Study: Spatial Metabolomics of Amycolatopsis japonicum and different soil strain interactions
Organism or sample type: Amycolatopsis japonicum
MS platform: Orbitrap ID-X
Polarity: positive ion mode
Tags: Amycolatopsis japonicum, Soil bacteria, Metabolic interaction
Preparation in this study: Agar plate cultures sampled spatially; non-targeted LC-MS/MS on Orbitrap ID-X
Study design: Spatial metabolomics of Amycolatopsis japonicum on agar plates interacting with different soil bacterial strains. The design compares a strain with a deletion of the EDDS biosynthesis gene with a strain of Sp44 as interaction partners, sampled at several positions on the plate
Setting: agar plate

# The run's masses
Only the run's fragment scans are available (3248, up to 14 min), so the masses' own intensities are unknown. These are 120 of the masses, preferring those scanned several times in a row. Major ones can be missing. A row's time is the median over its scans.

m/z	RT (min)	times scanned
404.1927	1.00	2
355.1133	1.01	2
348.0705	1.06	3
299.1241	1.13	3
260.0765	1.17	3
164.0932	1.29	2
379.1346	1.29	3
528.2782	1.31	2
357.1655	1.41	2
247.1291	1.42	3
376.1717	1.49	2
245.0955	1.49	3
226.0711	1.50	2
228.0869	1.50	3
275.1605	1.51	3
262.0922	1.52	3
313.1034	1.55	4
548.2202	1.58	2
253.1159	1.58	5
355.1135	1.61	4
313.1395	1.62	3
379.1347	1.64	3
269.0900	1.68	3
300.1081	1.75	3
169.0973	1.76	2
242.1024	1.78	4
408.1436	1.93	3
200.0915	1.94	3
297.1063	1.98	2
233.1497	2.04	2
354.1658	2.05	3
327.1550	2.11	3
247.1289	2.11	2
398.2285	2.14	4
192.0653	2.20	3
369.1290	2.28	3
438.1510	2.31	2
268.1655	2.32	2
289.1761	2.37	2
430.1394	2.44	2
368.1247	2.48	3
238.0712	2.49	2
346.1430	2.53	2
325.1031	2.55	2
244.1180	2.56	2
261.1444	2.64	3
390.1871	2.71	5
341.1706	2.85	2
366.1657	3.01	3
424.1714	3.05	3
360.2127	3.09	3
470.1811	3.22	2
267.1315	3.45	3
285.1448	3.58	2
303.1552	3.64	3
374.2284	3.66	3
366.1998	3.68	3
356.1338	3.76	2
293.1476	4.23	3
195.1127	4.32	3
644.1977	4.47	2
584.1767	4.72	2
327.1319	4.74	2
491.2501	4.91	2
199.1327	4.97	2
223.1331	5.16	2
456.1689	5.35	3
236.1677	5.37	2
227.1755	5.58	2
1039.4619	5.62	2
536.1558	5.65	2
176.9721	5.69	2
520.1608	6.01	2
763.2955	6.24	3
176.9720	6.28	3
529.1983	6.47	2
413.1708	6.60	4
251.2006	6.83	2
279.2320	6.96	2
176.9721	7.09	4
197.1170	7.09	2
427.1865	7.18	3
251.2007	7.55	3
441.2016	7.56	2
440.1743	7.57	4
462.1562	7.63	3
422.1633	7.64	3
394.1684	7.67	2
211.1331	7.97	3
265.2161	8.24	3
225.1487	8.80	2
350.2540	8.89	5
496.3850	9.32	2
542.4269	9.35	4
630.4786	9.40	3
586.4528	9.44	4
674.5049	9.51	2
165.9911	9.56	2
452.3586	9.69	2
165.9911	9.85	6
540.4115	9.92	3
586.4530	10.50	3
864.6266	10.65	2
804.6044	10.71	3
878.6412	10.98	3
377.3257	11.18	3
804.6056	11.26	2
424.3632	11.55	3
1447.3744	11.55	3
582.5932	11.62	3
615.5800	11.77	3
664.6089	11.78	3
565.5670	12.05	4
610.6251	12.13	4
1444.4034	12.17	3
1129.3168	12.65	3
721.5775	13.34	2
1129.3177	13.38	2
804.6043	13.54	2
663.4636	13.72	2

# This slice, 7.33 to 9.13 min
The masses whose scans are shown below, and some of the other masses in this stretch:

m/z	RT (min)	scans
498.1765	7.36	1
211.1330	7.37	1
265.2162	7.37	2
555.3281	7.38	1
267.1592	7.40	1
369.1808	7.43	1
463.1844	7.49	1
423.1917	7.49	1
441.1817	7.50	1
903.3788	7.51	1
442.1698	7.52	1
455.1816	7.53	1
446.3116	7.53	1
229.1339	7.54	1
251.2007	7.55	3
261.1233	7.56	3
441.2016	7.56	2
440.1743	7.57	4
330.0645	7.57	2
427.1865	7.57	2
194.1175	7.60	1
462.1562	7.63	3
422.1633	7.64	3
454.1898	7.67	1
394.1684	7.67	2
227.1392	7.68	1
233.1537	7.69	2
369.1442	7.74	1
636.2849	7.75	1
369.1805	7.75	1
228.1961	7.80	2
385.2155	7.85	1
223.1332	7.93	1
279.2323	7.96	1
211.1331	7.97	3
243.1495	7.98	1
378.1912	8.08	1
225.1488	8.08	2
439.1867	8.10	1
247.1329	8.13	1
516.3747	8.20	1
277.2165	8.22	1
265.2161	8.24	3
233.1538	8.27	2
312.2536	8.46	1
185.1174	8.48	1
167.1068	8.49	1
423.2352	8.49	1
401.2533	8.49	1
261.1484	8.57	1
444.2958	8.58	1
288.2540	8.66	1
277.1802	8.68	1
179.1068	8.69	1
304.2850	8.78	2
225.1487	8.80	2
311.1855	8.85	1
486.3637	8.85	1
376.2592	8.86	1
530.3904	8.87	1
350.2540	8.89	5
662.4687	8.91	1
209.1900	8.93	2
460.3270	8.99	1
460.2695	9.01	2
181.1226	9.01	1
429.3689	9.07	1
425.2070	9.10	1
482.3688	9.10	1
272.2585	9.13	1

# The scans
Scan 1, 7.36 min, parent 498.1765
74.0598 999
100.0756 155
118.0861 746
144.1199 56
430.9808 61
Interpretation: Candidate ion formulas, none certain: C26H28NO9+, score 0.70. Assuming C26H28NO9+: assigned product ions: 118.0861 C5H12NO2+, 100.0756 C5H10NO+, 74.0598 C3H8NO+.

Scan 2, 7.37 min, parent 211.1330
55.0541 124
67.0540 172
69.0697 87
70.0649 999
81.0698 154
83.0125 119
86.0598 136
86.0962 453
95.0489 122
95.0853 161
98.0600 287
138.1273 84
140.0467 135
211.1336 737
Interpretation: Fragments with one fitting formula: 138.1273 C9H16N+, 95.0853 C7H11+, 95.0489 C6H7O+, 86.0962 C5H12N+, 83.0125 C4H3O2+, 81.0698 C6H9+, 69.0697 C5H9+, 67.0540 C5H7+, 55.0541 C4H7+. Often a marker: 86.0962 (leucine or isoleucine immonium); isomers are possible.

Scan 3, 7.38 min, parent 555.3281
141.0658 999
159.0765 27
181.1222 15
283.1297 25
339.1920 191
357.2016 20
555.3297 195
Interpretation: Candidate ion formulas, none certain: C28H47N2O9+, score 0.58. Assuming C28H47N2O9+: assigned ions: 339.1920 C17H27N2O5+, 141.0658 C6H9N2O2+.

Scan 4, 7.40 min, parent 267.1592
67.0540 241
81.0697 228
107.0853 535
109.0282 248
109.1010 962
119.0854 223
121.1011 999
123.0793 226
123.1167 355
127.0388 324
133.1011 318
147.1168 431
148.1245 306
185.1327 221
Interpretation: Ion formula C15H23O4+; adduct and structure open.
Peak assignments: m/z 67.0540 C5H7+; m/z 81.0697 C6H9+ (C9H14O4 lost); m/z 107.0853 C8H11+ (C7H12O4 lost); m/z 109.0282 C6H5O2+ (C9H18O2 lost); m/z 109.1010 C8H13+ (C7H10O4 lost); m/z 119.0854 C9H11+ (C6H12O4 lost); m/z 121.1011 C9H13+ (C6H10O4 lost); m/z 123.0793 C8H11O+ (C7H12O3 lost); m/z 123.1167 C9H15+ (C6H8O4 lost); m/z 127.0388 C6H7O3+ (C9H16O lost); m/z 133.1011 C10H13+ (C5H10O4 lost); m/z 147.1168 C11H15+ (C4H8O4 lost); m/z 148.1245 C11H16+•; m/z 185.1327 C14H17+

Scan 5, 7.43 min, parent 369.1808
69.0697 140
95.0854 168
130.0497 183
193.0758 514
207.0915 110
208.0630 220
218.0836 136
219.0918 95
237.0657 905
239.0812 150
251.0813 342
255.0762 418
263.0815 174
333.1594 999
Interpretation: Likely formula C21H24N2O4 ([M+H]+, ion C21H25N2O4+). Class: Diazanaphthalenes.
Peak assignments: m/z 69.0697 C5H9+; m/z 95.0854 C7H11+; m/z 130.0497 C5H8NO3+; m/z 193.0758 C13H9N2+ (C8H16O4 lost); m/z 207.0915 C14H11N2+ (C7H14O4 lost); m/z 208.0630 C13H8N2O+•; m/z 218.0836 C15H10N2+•; m/z 219.0918 C15H11N2+ (C6H14O4 lost); m/z 237.0657 C14H9N2O2+ (C7H16O2 lost); m/z 239.0812 C14H11N2O2+ (C7H14O2 lost); m/z 251.0813 C15H11N2O2+ (C6H14O2 lost); m/z 255.0762 C14H11N2O3+ (C7H14O lost); m/z 333.1594 C21H21N2O2+ (2 H2O lost)

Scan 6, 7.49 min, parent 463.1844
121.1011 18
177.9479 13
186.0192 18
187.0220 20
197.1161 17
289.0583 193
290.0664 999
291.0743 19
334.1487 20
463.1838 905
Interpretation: Tentative composition C24H28N2NaO6+. Class: Diazanaphthalenes.
Peak assignments: m/z 289.0583 C15H10N2NaO3+ (C9H18O3 lost); m/z 290.0664 C14H12NO6+ (C10H16NNa lost); m/z 463.1838 C24H28N2NaO6+ (precursor)
Chance of each structure for C24H28N2O6 [M+Na]+: 46% COC(=O)c1cccc2nc3c(C(O)C(CCCC(C)(C)O)C(=O)OC)cccc3nc12; 54% not listed

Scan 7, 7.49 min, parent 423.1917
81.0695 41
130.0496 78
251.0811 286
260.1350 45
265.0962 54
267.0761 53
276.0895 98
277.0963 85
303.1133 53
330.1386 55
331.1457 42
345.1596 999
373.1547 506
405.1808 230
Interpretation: Likely formula C24H26N2O5 ([M+H]+, ion C24H27N2O5+). Class: Diazanaphthalenes.
Peak assignments: m/z 81.0695 C6H9+; m/z 130.0496 C5H8NO3+; m/z 251.0811 C15H11N2O2+ (C9H16O3 lost); m/z 265.0962 C16H13N2O2+ (C8H14O3 lost); m/z 267.0761 C15H11N2O3+ (C9H16O2 lost); m/z 277.0963 C17H13N2O2+ (C7H14O3 lost); m/z 303.1133 C19H15N2O2+ (C5H12O3 lost); m/z 345.1596 C22H21N2O2+ (C2H6O3 lost); m/z 373.1547 C23H21N2O3+; m/z 405.1808 C24H25N2O4+ (H2O lost)

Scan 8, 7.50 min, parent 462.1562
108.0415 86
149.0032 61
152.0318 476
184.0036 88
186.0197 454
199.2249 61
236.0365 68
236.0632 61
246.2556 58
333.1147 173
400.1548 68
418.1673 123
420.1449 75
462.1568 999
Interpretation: Likely formula C21H29NO7S ([M+Na]+, ion C21H29NNaO7S+). Class: Carboxylic acids and derivatives.
Peak assignments: m/z 108.0415 C4H7NNaO+; m/z 149.0032 C6H6NaOS+; m/z 152.0318 C5H7NNaO3+; m/z 186.0197 C5H9NNaO3S+; m/z 236.0365 C11H10NO3S+; m/z 236.0632 C14H13NaS+•; m/z 333.1147 C18H21O4S+ (C3H8NNaO3 lost); m/z 400.1548 C20H27NNaO4S+ (CH2O3 lost); m/z 420.1449 C19H27NNaO6S+ (C2H2O lost); m/z 462.1568 C21H29NNaO7S+ (precursor)

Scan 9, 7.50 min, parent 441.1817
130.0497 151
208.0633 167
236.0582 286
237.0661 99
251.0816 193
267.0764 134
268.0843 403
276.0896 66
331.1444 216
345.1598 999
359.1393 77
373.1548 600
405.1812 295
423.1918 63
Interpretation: Fragments with one fitting formula: 130.0497 C5H8NO3+. Candidate ion formulas, none certain: C27H25N2O4+, score 0.22.

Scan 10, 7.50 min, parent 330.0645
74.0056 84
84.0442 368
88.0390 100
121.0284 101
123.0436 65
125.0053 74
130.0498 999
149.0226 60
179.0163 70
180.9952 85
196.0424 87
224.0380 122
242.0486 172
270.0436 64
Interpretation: Likely formula C13H15NO7S ([M+H]+, ion C13H16NO7S+). Class: Carboxylic acids and derivatives.
Peak assignments: m/z 74.0056 C2H4NS+; m/z 84.0442 C4H6NO+; m/z 88.0390 C3H6NO2+; m/z 121.0284 C7H5O2+; m/z 123.0436 C7H7O2+; m/z 125.0053 C6H5OS+; m/z 130.0498 C5H8NO3+; m/z 149.0226 C8H5O3+ (C5H11NO4S lost); m/z 179.0163 C9H7O2S+ (C4H9NO5 lost); m/z 180.9952 C8H5O3S+ (C5H11NO4 lost); m/z 196.0424 C9H10NO2S+ (C4H6O5 lost); m/z 224.0380 C10H10NO3S+ (C3H6O4 lost); m/z 242.0486 C10H12NO4S+ (C3H4O3 lost); m/z 270.0436 C11H12NO5S+ (C2H4O2 lost)

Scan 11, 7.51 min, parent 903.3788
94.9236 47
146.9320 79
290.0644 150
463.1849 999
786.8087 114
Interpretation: Tentatively COC(=O)c1cccc2nc3c(C(O)C(CCCC(C)(C)O)C(=O)OC)cccc3nc12 or a related isomer (C24H28N2O6, [2M+Na]+). Class: Diazanaphthalenes. Another ion of the same compound would help confirm this.

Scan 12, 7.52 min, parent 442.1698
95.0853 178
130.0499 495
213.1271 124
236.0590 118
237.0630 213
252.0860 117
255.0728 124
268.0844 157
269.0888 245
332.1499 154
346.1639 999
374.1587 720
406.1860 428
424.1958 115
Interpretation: Fragments with one fitting formula: 130.0499 C5H8NO3+, 95.0853 C7H11+.

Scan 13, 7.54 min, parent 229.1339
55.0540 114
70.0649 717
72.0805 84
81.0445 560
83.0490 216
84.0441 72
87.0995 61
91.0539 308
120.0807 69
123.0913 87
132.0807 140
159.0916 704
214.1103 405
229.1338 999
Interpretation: Likely formula C14H16N2O ([M+H]+, ion C14H17N2O+).
Peak assignments: m/z 55.0540 C4H7+ (C10H10N2O lost); m/z 70.0649 C4H8N+ (C10H9NO lost); m/z 72.0805 C4H10N+ (C10H7NO lost); m/z 81.0445 C4H5N2+ (C10H12O lost); m/z 83.0490 C5H7O+ (C9H10N2 lost); m/z 84.0441 C4H6NO+ (C10H11N lost); m/z 91.0539 C7H7+ (C7H10N2O lost); m/z 120.0807 C8H10N+ (C6H7NO lost); m/z 123.0913 C7H11N2+ (C7H6O lost); m/z 132.0807 C9H10N+ (C5H7NO lost); m/z 159.0916 C10H11N2+ (C4H6O lost); m/z 214.1103 C13H14N2O+•; m/z 229.1338 C14H17N2O+ (precursor)
Chance of each structure for C14H16N2O [M+H]+: 18% Aureusimine B, CC(C)c1ncc(Cc2ccccc2)[nH]c1=O; 82% not listed

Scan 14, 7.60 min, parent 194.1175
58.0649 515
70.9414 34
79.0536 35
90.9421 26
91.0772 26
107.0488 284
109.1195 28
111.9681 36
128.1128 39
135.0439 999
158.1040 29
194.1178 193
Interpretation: [M]+ of C11H16NO2; best candidate, uncertain: (4-carboxyphenyl)methyl-trimethylazanium, C[N+](C)(C)Cc1ccc(C(=O)O)cc1.
Peak assignments: m/z 58.0649 C3H8N+ (C8H8O2 lost); m/z 107.0488 C7H7O+ (C4H9NO lost); m/z 135.0439 C8H7O2+ (C3H9N lost); m/z 194.1178 C11H16NO2+ (precursor)
Chance of each structure for C11H16NO2 [M]+: 57% (4-carboxyphenyl)methyl-trimethylazanium, C[N+](C)(C)Cc1ccc(C(=O)O)cc1; 6% (3-carboxyphenyl)methyl-trimethylazanium, C[N+](C)(C)Cc1cccc(C(=O)O)c1; 37% not listed

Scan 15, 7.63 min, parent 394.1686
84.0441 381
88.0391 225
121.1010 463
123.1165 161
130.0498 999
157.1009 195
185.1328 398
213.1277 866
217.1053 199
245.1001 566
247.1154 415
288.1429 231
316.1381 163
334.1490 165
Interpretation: Ion formula C20H28NO5S+; adduct and structure open.
Peak assignments: m/z 84.0441 C4H6NO+; m/z 88.0391 C3H6NO2+; m/z 121.1010 C9H13+; m/z 123.1165 C9H15+; m/z 130.0498 C5H8NO3+; m/z 157.1009 C12H13+; m/z 185.1328 C14H17+; m/z 213.1277 C15H17O+ (C5H11NO4S lost); m/z 245.1001 C15H17OS+ (C5H11NO4 lost); m/z 247.1154 C15H19OS+ (C5H9NO4 lost)

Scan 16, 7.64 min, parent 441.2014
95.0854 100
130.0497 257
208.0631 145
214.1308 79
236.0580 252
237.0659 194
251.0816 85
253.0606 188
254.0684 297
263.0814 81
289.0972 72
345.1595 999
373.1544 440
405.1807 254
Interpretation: Appears at about the same time as scan 11, and the two masses fit one molecule, C24H28N2O6, as [2M+Na]+ there and [M+H]+ here. The ion is then C24H29N2O6+.
Peak assignments: m/z 95.0854 C7H11+; m/z 130.0497 C5H8NO3+; m/z 208.0631 C13H8N2O+•; m/z 236.0580 C14H8N2O2+•; m/z 237.0659 C14H9N2O2+; m/z 251.0816 C15H11N2O2+ (C9H18O4 lost); m/z 253.0606 C14H9N2O3+ (C10H20O3 lost); m/z 254.0684 C14H10N2O3+•; m/z 263.0814 C16H11N2O2+ (C8H18O4 lost); m/z 345.1595 C22H21N2O2+; m/z 373.1544 C23H21N2O3+; m/z 405.1807 C24H25N2O4+ (2 H2O lost)
Chance of each structure for C24H28N2O6 [M+H]+: 9% Streptophenazine H, COC(=O)c1cccc2nc3c(C(C(=O)OC)C(O)CCCC(C)(C)O)cccc3nc12; 5% CCC(CO)CCCC(C(=O)OC)C(O)c1cccc2nc3c(C(=O)O)cccc3nc12 (in silico); 86% not listed

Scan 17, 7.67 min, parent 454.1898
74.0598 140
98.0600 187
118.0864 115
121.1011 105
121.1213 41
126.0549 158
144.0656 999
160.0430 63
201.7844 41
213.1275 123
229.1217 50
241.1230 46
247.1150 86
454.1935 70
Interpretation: Candidate ion formulas, none certain: C22H32NO7S+, score 0.74. Assuming C22H32NO7S+: assigned product ions: 247.1150 C15H19OS+, 229.1217 C15H17O2+, 213.1275 C15H17O+, 160.0430 C6H10NO2S+, 144.0656 C6H10NO3+, 126.0549 C6H8NO2+, 121.1011 C9H13+, 118.0864 C5H12NO2+, 98.0600 C5H8NO+, 74.0598 C3H8NO+.

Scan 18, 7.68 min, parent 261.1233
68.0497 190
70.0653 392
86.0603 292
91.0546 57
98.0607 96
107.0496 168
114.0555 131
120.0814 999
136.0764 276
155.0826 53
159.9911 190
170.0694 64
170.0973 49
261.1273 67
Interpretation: Tentative composition C14H17N2O3+. This spectrum alone may not be enough to confirm it.
Peak assignments: m/z 68.0497 C4H6N+ (C10H11NO3 lost); m/z 70.0653 C4H8N+ (C10H9NO3 lost); m/z 86.0603 C4H8NO+ (C10H9NO2 lost); m/z 91.0546 C7H7+ (C7H10N2O3 lost); m/z 98.0607 C5H8NO+ (C9H9NO2 lost); m/z 107.0496 C7H7O+ (C7H10N2O2 lost); m/z 114.0555 C5H8NO2+ (C9H9NO lost); m/z 120.0814 C8H10N+ (C6H7NO3 lost); m/z 136.0764 C8H10NO+ (C6H7NO2 lost)
Chance of each structure for C14H16N2O3 [M+H]+: 52% cyclo(tyrosyl-prolyl), O=C1NC(Cc2ccc(O)cc2)C(=O)N2CCCC12; 3% O=C1NC2CCCN(C2=O)C1Cc1ccc(O)cc1; 45% not listed

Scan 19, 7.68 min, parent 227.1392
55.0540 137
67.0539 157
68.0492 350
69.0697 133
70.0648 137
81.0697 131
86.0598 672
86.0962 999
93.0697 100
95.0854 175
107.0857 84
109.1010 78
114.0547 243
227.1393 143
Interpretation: Tentatively cyclo(L-Leu-L-4-Hyp), CC(C)CC1NC(=O)C2CC(O)CN2C1=O or a related isomer (C11H18N2O3, [M+H]+). Class: Carboxylic acids and derivatives.
Peak assignments: m/z 55.0540 C4H7+ (C7H12N2O3 lost); m/z 67.0539 C5H7+ (C6H12N2O3 lost); m/z 68.0492 C4H6N+ (C7H13NO3 lost); m/z 69.0697 C5H9+ (C6H10N2O3 lost); m/z 70.0648 C4H8N+ (C7H11NO3 lost); m/z 81.0697 C6H9+ (C5H10N2O3 lost); m/z 86.0598 C4H8NO+ (C7H11NO2 lost); m/z 86.0962 C5H12N+ (C6H7NO3 lost); m/z 93.0697 C7H9+ (C4H10N2O3 lost); m/z 95.0854 C7H11+ (C4H8N2O3 lost); m/z 107.0857 C8H11+ (C3H8N2O3 lost); m/z 109.1010 C8H13+ (C3H6N2O3 lost); m/z 114.0547 C5H8NO2+ (C6H11NO lost); m/z 227.1393 C11H19N2O3+ (precursor)
Chance of each structure for C11H18N2O3 [M+H]+: 41% cyclo(L-Leu-L-4-Hyp), CC(C)CC1NC(=O)C2CC(O)CN2C1=O; 26% CC(C)CC1NC(=O)C2C(O)CCN2C1=O; 5% CCC(C)C1NC(=O)C2C(O)CCN2C1=O; 4% CCC(C)C1NC(=O)C2CCC(O)N2C1=O; 3% CC(C)CC1N=C(O)C2CCC(O)N2C1=O; 21% not listed

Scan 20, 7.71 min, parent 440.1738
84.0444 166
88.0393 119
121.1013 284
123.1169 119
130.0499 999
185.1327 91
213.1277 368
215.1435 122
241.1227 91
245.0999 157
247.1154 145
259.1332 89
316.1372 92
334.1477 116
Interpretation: This mass peaks at the same time as that of scan 8, and the two masses fit one molecule, C21H29NO7S, as [M+Na]+ there and [M+H]+ here. That would make the ion C21H30NO7S+.
Peak assignments: m/z 84.0444 C4H6NO+; m/z 88.0393 C3H6NO2+; m/z 121.1013 C9H13+; m/z 123.1169 C9H15+; m/z 130.0499 C5H8NO3+; m/z 185.1327 C14H17+; m/z 213.1277 C15H17O+; m/z 215.1435 C15H19O+; m/z 241.1227 C16H17O2+ (C5H13NO5S lost); m/z 245.0999 C15H17OS+ (C6H13NO6 lost); m/z 247.1154 C15H19OS+ (C6H11NO6 lost); m/z 259.1332 C16H19O3+ (C5H11NO4S lost); m/z 316.1372 C18H22NO2S+ (C3H8O5 lost); m/z 334.1477 C18H24NO3S+ (C3H6O4 lost)

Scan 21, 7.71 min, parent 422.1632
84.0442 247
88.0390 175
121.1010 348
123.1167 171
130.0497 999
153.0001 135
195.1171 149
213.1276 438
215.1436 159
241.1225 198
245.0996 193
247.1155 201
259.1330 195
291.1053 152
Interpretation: Likely formula C21H27NO6S ([M+H]+, ion C21H28NO6S+).
Peak assignments: m/z 84.0442 C4H6NO+; m/z 88.0390 C3H6NO2+; m/z 121.1010 C9H13+; m/z 123.1167 C9H15+; m/z 130.0497 C5H8NO3+; m/z 153.0001 C7H5O2S+; m/z 195.1171 C15H15+; m/z 213.1276 C15H17O+; m/z 215.1436 C15H19O+; m/z 241.1225 C16H17O2+ (C5H11NO4S lost); m/z 245.0996 C15H17OS+ (C6H11NO5 lost); m/z 247.1155 C15H19OS+ (C6H9NO5 lost); m/z 259.1330 C16H19O3+ (C5H9NO3S lost); m/z 291.1053 C16H19O3S+ (C5H9NO3 lost)

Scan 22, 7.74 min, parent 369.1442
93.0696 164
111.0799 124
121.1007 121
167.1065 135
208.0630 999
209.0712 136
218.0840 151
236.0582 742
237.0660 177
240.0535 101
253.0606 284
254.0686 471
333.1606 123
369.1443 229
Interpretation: Candidate ion formulas, none certain: C20H21N2O5+, score 0.72. Top candidate: [M+H]+ of C20H20N2O5. Assuming C20H21N2O5+: peaks explained: 253.0606 C14H9N2O3+, 237.0660 C14H9N2O2+, 209.0712 C13H9N2O+, 167.1065 C10H15O2+, 121.1007 C9H13+, 111.0799 C7H11O+, 93.0696 C7H9+.

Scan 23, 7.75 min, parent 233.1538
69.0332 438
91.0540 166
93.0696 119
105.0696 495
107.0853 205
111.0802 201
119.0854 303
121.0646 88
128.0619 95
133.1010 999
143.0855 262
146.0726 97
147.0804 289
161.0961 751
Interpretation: Ion formula C15H21O2+; adduct and structure open.
Peak assignments: m/z 69.0332 C4H5O+ (C11H16O lost); m/z 91.0540 C7H7+ (C8H14O2 lost); m/z 93.0696 C7H9+ (C8H12O2 lost); m/z 105.0696 C8H9+ (C7H12O2 lost); m/z 107.0853 C8H11+ (C7H10O2 lost); m/z 111.0802 C7H11O+ (C8H10O lost); m/z 119.0854 C9H11+ (C6H10O2 lost); m/z 121.0646 C8H9O+ (C7H12O lost); m/z 133.1010 C10H13+ (C5H8O2 lost); m/z 143.0855 C11H11+ (C4H10O2 lost); m/z 147.0804 C10H11O+ (C5H10O lost); m/z 161.0961 C11H13O+ (C4H8O lost)

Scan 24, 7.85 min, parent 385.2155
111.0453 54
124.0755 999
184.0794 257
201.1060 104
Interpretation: Tentative composition C19H33N2O4S+.
Peak assignments: m/z 124.0755 C7H10NO+; m/z 184.0794 C9H14NOS+; m/z 201.1060 C9H17N2OS+ (C10H16O3 lost)

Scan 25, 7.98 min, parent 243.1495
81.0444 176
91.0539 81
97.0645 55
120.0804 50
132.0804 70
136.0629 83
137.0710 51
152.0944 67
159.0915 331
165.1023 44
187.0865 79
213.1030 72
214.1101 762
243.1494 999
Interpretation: Likely formula C15H18N2O ([M+H]+, ion C15H19N2O+).
Peak assignments: m/z 81.0444 C4H5N2+ (C11H14O lost); m/z 91.0539 C7H7+ (C8H12N2O lost); m/z 97.0645 C6H9O+ (C9H10N2 lost); m/z 120.0804 C8H10N+ (C7H9NO lost); m/z 132.0804 C9H10N+ (C6H9NO lost); m/z 136.0629 C7H8N2O+•; m/z 137.0710 C7H9N2O+ (C8H10 lost); m/z 159.0915 C10H11N2+ (C5H8O lost); m/z 165.1023 C9H13N2O+ (C6H6 lost); m/z 187.0865 C11H11N2O+ (C4H8 lost); m/z 214.1101 C13H14N2O+•; m/z 243.1494 C15H19N2O+ (precursor)
Chance of each structure for C15H18N2O [M+H]+: 48% Phileucin, CCC(C)c1ncc(Cc2ccccc2)[nH]c1=O; 52% not listed

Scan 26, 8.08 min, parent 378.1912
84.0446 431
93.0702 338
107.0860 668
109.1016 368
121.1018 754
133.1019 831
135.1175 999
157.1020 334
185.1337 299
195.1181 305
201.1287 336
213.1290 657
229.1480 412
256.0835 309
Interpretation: Fragments with one fitting formula: 109.1016 C8H13+, 107.0860 C8H11+, 93.0702 C7H9+, 84.0446 C4H6NO+. Often a marker: 84.0446 (glutamate or glutamine fragment); isomers are possible.

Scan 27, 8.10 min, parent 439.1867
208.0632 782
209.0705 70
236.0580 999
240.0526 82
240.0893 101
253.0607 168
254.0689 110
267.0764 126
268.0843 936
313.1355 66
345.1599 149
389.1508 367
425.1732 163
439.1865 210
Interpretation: Likely formula C24H26N2O6 ([M+H]+, ion C24H27N2O6+). Class: Diazanaphthalenes.
Peak assignments: m/z 208.0632 C13H8N2O+•; m/z 209.0705 C13H9N2O+; m/z 236.0580 C14H8N2O2+•; m/z 240.0893 C14H12N2O2+•; m/z 253.0607 C14H9N2O3+ (C10H18O3 lost); m/z 254.0689 C14H10N2O3+•; m/z 267.0764 C15H11N2O3+ (C9H16O3 lost); m/z 268.0843 C15H12N2O3+•; m/z 345.1599 C22H21N2O2+ (C2H6O4 lost); m/z 439.1865 C24H27N2O6+ (precursor)

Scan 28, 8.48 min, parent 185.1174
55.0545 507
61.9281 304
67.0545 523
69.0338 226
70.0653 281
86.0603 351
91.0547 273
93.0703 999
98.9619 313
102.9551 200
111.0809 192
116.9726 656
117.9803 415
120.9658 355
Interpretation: Fragments with one fitting formula: 111.0809 C7H11O+, 93.0703 C7H9+, 69.0338 C4H5O+, 67.0545 C5H7+, 55.0545 C4H7+.

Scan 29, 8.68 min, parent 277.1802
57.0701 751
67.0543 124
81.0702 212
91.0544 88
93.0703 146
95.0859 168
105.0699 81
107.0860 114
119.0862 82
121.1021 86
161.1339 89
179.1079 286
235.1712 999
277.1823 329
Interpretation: Fragments with one fitting formula: 107.0860 C8H11+, 105.0699 C8H9+, 95.0859 C7H11+, 93.0703 C7H9+, 91.0544 C7H7+, 81.0702 C6H9+, 67.0543 C5H7+, 57.0701 C4H9+.

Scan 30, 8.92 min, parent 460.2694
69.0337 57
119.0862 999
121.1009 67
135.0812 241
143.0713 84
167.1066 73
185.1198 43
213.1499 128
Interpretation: Ion formula C26H38NO6+; adduct and structure open. This scan alone may not settle the call.
Peak assignments: m/z 69.0337 C4H5O+; m/z 119.0862 C9H11+; m/z 121.1009 C9H13+; m/z 135.0812 C9H11O+; m/z 167.1066 C10H15O2+; m/z 213.1499 C15H19N+•

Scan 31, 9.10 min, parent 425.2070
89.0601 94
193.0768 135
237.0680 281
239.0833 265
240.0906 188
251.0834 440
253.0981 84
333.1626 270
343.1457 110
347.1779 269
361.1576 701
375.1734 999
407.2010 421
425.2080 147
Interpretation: Fragments with one fitting formula: 89.0601 C4H9O2+.

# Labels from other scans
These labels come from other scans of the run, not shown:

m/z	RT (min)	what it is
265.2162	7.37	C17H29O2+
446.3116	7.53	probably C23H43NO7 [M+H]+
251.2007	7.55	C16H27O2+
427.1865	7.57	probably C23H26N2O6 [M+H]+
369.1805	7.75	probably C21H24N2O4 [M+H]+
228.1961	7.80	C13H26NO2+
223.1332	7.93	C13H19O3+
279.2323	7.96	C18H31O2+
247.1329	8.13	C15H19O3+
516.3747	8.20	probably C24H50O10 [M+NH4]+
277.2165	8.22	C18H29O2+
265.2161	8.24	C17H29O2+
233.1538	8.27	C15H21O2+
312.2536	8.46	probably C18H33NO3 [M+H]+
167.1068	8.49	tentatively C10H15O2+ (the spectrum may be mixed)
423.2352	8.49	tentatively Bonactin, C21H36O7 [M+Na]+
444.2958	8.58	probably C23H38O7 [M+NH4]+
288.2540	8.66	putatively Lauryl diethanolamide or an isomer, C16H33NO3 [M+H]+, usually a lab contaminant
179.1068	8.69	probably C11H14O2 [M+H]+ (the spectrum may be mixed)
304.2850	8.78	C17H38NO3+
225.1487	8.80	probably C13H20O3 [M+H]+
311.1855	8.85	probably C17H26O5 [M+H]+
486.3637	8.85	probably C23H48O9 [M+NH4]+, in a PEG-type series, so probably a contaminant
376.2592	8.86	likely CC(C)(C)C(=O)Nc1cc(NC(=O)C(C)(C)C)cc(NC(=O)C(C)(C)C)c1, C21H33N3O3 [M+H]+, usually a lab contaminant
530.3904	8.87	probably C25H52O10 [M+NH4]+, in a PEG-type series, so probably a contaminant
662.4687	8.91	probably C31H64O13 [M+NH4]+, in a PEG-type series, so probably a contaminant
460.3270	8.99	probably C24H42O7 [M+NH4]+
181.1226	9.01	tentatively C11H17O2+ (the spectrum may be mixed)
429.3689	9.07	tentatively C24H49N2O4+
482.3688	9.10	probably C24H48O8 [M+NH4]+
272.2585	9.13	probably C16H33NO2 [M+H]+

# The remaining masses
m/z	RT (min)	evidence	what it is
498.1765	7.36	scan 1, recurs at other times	unknown (perhaps background, or a peak's tail)
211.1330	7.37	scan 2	unknown
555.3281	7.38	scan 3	unknown
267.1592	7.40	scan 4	C15H23O4+
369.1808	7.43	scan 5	probably C21H24N2O4 [M+H]+
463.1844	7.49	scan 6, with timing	probably [M+Na]+ of the molecule that gives 903.3788 (C24H28N2O6)
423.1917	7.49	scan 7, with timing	probably [M+H-H2O]+ of the molecule that gives 903.3788 (C24H28N2O6)
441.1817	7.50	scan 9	unknown
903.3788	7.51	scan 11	tentatively COC(=O)c1cccc2nc3c(C(O)C(CCCC(C)(C)O)C(=O)OC)cccc3nc12 or an isomer, C24H28N2O6 [2M+Na]+
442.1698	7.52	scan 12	unknown
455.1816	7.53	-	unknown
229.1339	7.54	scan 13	probably C14H16N2O [M+H]+
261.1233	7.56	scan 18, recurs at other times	tentatively C14H17N2O3+ (perhaps background, or a peak's tail)
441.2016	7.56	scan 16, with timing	probably [M+H]+ of the molecule that gives 903.3788 (C24H28N2O6)
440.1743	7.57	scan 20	probably C21H29NO7S [M+H]+
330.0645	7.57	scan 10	probably C13H15NO7S [M+H]+
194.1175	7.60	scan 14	tentatively (4-carboxyphenyl)methyl-trimethylazanium, C11H16NO2 [M]+, usually a lab contaminant
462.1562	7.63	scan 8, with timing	probably [M+Na]+ of the molecule that gives 440.1743 (C21H29NO7S)
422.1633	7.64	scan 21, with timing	probably [M+H-H2O]+ of the molecule that gives 440.1743 (C21H29NO7S)
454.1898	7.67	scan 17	unknown
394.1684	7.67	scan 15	C20H28NO5S+
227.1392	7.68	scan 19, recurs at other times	tentatively cyclo(L-Leu-L-4-Hyp) or an isomer, C11H18N2O3 [M+H]+ (perhaps background, or a peak's tail)
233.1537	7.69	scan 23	C15H21O2+
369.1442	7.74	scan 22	unknown
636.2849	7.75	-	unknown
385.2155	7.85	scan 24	tentatively C19H33N2O4S+
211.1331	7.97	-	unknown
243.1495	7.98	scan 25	probably C15H18N2O [M+H]+
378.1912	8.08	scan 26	unknown
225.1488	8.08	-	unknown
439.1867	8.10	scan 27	probably C24H26N2O6 [M+H]+
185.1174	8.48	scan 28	unknown
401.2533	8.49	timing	probably [M+H]+ of the molecule that gives 423.2352 (tentatively Bonactin)
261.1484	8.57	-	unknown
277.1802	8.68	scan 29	unknown
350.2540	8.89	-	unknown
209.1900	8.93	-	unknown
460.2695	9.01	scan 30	probably C26H38NO6+
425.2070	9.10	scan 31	unknown

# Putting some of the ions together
- At 7.51 min, 4 masses probably come from one molecule, tentatively COC(=O)c1cccc2nc3c(C(O)C(CCCC(C)(C)O)C(=O)OC)cccc3nc12 or an isomer (C24H28N2O6): 903.3788 [2M+Na]+, 441.2016 [M+H]+, 463.1844 [M+Na]+ and 423.1917 [M+H-H2O]+.
- At 7.57 min, 3 masses probably come from one molecule, C21H29NO7S: 440.1743 [M+H]+, 462.1562 [M+Na]+ and 422.1633 [M+H-H2O]+.
- At 8.49 min, 2 masses probably come from one molecule, tentatively Bonactin (C21H36O7): 423.2352 [M+Na]+ and 401.2533 [M+H]+.